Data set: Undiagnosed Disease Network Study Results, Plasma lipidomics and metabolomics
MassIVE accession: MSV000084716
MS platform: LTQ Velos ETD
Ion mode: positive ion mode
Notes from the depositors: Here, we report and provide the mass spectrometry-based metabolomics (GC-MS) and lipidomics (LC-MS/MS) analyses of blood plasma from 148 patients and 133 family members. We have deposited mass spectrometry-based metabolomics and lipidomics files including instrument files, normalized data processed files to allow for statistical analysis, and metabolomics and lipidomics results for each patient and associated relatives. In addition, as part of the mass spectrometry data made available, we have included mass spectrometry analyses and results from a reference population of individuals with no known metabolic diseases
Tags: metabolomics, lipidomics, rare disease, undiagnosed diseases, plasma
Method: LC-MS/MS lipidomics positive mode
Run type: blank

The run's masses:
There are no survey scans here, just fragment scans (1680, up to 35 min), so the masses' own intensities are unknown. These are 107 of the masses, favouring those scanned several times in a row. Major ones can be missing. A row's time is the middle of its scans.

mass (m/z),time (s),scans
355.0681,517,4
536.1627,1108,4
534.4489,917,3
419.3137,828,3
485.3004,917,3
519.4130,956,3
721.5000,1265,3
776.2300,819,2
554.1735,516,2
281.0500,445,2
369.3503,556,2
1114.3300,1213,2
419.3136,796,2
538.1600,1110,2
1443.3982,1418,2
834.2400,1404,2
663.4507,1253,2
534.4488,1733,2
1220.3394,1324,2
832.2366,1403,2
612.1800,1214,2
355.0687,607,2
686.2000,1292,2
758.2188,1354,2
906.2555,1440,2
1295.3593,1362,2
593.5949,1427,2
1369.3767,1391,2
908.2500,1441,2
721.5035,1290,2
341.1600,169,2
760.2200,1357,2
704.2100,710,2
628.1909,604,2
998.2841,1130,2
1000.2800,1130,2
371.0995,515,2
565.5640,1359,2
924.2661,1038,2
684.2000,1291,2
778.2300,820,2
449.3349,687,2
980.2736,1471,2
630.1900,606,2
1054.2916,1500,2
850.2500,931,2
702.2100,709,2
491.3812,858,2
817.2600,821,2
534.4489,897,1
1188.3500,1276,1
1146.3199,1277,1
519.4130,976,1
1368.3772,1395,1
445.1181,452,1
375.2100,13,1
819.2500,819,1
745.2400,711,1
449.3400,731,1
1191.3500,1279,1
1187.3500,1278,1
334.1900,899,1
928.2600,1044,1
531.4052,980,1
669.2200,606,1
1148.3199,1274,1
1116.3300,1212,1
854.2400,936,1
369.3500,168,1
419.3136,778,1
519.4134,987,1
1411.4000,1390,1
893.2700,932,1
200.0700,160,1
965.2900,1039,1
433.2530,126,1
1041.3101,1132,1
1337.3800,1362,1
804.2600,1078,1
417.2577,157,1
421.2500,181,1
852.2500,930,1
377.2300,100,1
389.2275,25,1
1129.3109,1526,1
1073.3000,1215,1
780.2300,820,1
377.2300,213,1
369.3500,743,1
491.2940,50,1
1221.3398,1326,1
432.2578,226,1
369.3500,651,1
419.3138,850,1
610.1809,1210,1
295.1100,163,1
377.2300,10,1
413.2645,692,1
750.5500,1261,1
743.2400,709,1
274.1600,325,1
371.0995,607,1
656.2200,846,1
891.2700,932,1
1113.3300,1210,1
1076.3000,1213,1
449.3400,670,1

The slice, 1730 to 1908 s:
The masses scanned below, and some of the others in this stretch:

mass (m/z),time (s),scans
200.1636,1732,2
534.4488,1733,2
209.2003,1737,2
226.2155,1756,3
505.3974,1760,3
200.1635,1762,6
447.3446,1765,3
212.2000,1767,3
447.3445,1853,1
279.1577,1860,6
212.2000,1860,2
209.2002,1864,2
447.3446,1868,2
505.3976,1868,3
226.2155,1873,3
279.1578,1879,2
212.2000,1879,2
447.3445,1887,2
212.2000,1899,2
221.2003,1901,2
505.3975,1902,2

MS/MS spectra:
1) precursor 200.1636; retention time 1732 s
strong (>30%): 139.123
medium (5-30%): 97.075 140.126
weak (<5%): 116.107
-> Ion formula probably C11H22NO2+. This spectrum alone may not be enough to confirm it.

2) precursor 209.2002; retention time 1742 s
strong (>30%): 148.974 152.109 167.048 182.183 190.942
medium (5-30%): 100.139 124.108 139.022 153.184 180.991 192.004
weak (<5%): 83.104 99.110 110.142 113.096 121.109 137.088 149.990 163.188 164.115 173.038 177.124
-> Ion formula probably C13H25N2+. This scan alone may not settle the call. Much of the strong signal is not assigned to this ion.

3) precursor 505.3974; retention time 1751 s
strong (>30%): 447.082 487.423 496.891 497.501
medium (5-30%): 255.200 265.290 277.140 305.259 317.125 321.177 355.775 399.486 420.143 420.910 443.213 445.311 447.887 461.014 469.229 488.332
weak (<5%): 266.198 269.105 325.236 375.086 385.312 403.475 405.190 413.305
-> Ion formula probably C30H53N2O4+. This scan alone may not settle the call. Much of the strong signal is not assigned to this ion.

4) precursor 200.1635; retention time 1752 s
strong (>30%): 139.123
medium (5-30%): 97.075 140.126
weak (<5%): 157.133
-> Ion formula probably C11H22NO2+. This scan alone may not settle the call.

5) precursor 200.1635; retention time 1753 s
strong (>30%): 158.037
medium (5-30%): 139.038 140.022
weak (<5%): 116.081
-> Ion formula probably C11H22NO2+. Much of the strong signal is not assigned to this ion.

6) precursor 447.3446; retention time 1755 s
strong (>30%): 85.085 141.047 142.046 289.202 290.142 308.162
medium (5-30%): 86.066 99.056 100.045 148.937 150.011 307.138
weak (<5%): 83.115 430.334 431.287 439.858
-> Ion formula probably C28H47O4+. This scan alone may not settle the call. Much of the strong signal is not assigned to this ion.

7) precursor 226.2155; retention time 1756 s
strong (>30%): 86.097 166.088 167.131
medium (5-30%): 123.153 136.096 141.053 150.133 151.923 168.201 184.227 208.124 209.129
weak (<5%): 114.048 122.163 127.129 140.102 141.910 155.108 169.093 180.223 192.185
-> Low-mass fragments fit 86.097 C5H12N+. Often a marker: 86.097 (leucine or isoleucine immonium); isomers are possible.

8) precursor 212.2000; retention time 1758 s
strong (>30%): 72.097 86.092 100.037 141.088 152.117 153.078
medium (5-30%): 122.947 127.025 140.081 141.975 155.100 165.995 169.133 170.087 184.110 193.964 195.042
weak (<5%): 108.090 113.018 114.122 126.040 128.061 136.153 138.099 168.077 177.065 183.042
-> Ion formula probably C13H26NO+. This scan alone may not settle the call. Much of the strong signal is not assigned to this ion.

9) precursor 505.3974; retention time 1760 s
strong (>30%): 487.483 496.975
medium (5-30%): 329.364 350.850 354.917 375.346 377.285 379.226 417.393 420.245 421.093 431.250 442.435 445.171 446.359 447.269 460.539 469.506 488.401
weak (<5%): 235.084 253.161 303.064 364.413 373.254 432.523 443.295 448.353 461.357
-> Ion formula probably C30H53N2O4+. This scan alone may not settle the call. Much of the strong signal is not assigned to this ion.

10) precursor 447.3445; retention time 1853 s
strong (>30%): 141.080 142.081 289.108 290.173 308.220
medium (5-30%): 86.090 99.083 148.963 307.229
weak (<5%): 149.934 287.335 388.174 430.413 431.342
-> Ion formula probably C28H47O4+. This scan alone may not settle the call. Much of the strong signal is not assigned to this ion.

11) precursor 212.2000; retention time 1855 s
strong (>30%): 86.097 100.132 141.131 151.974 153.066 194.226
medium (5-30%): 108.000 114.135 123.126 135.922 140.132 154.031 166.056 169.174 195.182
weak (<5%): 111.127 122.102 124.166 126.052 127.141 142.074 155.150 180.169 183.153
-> Ion formula probably C13H26NO+. Much of the strong signal is not assigned to this ion.

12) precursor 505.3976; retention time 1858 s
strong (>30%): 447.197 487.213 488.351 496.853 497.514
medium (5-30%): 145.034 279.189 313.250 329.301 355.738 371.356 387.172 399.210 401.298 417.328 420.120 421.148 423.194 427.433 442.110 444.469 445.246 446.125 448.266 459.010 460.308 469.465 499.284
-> Ion formula probably C30H53N2O4+. This scan alone may not settle the call. Much of the strong signal is not assigned to this ion.

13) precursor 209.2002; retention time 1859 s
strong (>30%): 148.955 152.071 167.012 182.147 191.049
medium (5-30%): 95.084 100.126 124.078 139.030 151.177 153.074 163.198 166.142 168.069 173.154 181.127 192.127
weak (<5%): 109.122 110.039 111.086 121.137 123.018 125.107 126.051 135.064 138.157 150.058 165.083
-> Reads as siloxane background ion. This scan alone may not settle the call. Confidence 0.93.

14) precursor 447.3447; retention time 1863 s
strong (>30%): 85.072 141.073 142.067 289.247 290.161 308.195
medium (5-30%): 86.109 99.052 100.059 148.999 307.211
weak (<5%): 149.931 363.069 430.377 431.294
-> Ion formula probably C28H47O4+. This scan alone may not settle the call. Much of the strong signal is not assigned to this ion.

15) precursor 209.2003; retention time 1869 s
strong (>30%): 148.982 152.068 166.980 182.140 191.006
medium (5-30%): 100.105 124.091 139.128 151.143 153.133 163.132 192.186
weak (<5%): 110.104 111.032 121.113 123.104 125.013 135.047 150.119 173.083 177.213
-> Reads as siloxane background ion. This scan alone may not settle the call. Confidence 0.92.

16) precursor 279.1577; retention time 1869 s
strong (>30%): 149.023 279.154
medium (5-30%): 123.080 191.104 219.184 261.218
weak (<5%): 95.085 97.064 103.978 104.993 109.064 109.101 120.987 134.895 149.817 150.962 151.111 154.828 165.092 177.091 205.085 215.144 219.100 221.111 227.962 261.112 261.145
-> Tentatively Dibutyl phthalate, CCCCOC(=O)c1ccccc1C(=O)OCCCC or a related isomer (C16H22O4, [M+H]+). Confidence 0.52. Likely class: Benzene and substituted derivatives.
Annotated peaks: 95.085 C7H11+; 123.080 C8H11O+; 149.023 C8H5O3+
Ranked candidates for C16H22O4 [M+H]+: Dibutyl phthalate, CCCCOC(=O)c1ccccc1C(=O)OCCCC: 0.16; Butyl isobutyl phthalate, CCCCOC(=O)c1ccccc1C(=O)OCC(C)C: 0.11; Octyl hydrogen phthalate, CCCCCCCCOC(=O)c1ccccc1C(=O)O: 0.03; not listed: 0.70

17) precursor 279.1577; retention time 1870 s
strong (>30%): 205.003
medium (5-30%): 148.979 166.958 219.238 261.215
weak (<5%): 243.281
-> Composition C16H23O4+; not identified further. This scan alone may not settle the call. Much of the strong signal is not assigned to this ion.

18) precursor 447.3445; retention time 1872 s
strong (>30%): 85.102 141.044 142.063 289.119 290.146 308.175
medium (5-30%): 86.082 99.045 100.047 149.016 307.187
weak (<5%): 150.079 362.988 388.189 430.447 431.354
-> Ion formula probably C28H47O4+. This scan alone may not settle the call. Much of the strong signal is not assigned to this ion.

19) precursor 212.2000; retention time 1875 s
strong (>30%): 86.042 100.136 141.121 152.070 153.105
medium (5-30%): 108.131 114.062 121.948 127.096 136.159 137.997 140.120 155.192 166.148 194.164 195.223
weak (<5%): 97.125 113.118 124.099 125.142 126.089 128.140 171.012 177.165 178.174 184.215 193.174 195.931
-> Ion formula probably C13H26NO+. This scan alone may not settle the call. Much of the strong signal is not assigned to this ion.

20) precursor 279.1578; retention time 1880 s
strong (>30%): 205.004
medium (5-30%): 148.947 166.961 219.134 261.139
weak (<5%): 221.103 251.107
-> Composition C16H23O4+; not identified further. This scan alone may not settle the call. Much of the strong signal is not assigned to this ion.

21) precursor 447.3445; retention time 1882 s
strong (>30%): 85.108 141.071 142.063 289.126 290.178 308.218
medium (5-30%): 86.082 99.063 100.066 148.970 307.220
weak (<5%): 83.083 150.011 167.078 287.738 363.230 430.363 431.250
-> Ion formula probably C28H47O4+. This scan alone may not settle the call. Much of the strong signal is not assigned to this ion.

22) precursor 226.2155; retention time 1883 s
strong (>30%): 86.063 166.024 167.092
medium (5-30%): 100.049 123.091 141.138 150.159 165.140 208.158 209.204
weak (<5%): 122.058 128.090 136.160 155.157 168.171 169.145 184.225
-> Unassigned.

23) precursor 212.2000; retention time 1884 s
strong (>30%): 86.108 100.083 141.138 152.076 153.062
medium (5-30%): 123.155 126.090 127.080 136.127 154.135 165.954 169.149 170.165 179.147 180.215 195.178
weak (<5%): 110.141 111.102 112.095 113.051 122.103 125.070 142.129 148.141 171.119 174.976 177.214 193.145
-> Ion formula probably C13H26NO+. Much of the strong signal is not assigned to this ion.

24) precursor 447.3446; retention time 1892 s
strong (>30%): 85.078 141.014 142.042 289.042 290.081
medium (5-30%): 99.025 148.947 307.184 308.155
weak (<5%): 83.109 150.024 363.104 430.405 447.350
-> Ion formula probably C28H47O4+. This scan alone may not settle the call. Much of the strong signal is not assigned to this ion.

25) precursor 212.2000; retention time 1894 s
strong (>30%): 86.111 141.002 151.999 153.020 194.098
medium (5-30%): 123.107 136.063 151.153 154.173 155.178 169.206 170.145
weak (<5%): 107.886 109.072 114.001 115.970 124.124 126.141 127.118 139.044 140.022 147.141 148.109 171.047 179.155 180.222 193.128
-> Ion formula probably C13H26NO+. Much of the strong signal is not assigned to this ion.

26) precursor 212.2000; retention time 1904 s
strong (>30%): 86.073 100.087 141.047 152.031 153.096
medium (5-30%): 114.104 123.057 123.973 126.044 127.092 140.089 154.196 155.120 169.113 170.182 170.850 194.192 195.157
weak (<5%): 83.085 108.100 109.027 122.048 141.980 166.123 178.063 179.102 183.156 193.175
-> Ion formula probably C13H26NO+. Much of the strong signal is not assigned to this ion.

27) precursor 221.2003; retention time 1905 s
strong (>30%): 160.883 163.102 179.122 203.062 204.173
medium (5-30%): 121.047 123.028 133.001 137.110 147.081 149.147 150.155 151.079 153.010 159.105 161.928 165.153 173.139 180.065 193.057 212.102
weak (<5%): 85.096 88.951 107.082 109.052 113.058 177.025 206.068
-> Precursor loses NH3 to 204.173.

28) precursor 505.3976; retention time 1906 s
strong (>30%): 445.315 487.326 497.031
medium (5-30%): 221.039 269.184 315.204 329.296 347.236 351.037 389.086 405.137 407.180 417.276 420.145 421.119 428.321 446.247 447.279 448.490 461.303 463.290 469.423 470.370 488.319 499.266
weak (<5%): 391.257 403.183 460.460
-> Ion formula probably C30H53N2O4+. This scan alone may not settle the call. Much of the strong signal is not assigned to this ion.

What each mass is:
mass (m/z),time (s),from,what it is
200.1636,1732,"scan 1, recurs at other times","tentatively C11H22NO2+ (perhaps background, or a peak's tail)"
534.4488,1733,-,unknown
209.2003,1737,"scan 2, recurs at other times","tentatively C13H25N2+ (the spectrum may be mixed) (perhaps background, or a peak's tail)"
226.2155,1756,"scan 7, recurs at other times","unknown (perhaps background, or a peak's tail)"
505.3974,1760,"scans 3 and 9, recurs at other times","tentatively C30H53N2O4+ (the spectrum may be mixed) (perhaps background, or a peak's tail)"
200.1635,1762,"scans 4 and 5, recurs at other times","tentatively C11H22NO2+ (perhaps background, or a peak's tail)"
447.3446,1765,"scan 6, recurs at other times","tentatively C28H47O4+ (the spectrum may be mixed) (perhaps background, or a peak's tail)"
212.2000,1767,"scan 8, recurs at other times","tentatively C13H26NO+ (the spectrum may be mixed) (perhaps background, or a peak's tail)"
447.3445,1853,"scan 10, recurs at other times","tentatively C28H47O4+ (the spectrum may be mixed) (perhaps background, or a peak's tail)"
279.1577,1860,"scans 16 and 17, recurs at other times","tentatively Dibutyl phthalate or an isomer, C16H22O4 [M+H]+, usually a lab contaminant (perhaps background, or a peak's tail)"
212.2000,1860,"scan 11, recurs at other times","tentatively C13H26NO+ (the spectrum may be mixed) (perhaps background, or a peak's tail)"
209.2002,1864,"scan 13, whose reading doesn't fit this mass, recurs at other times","unknown (perhaps background, or a peak's tail)"
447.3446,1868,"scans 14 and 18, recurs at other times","tentatively C28H47O4+ (the spectrum may be mixed) (perhaps background, or a peak's tail)"
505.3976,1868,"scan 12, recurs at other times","tentatively C30H53N2O4+ (the spectrum may be mixed) (perhaps background, or a peak's tail)"
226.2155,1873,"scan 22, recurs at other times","unknown (perhaps background, or a peak's tail)"
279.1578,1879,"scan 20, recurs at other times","probably C16H23O4+ (the spectrum may be mixed) (perhaps background, or a peak's tail)"
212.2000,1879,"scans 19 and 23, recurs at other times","tentatively C13H26NO+ (the spectrum may be mixed) (perhaps background, or a peak's tail)"
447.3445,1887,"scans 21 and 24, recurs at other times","tentatively C28H47O4+ (the spectrum may be mixed) (perhaps background, or a peak's tail)"
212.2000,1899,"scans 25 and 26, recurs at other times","tentatively C13H26NO+ (the spectrum may be mixed) (perhaps background, or a peak's tail)"
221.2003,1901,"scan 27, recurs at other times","unknown (perhaps background, or a peak's tail)"
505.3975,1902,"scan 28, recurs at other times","tentatively C30H53N2O4+ (the spectrum may be mixed) (perhaps background, or a peak's tail)"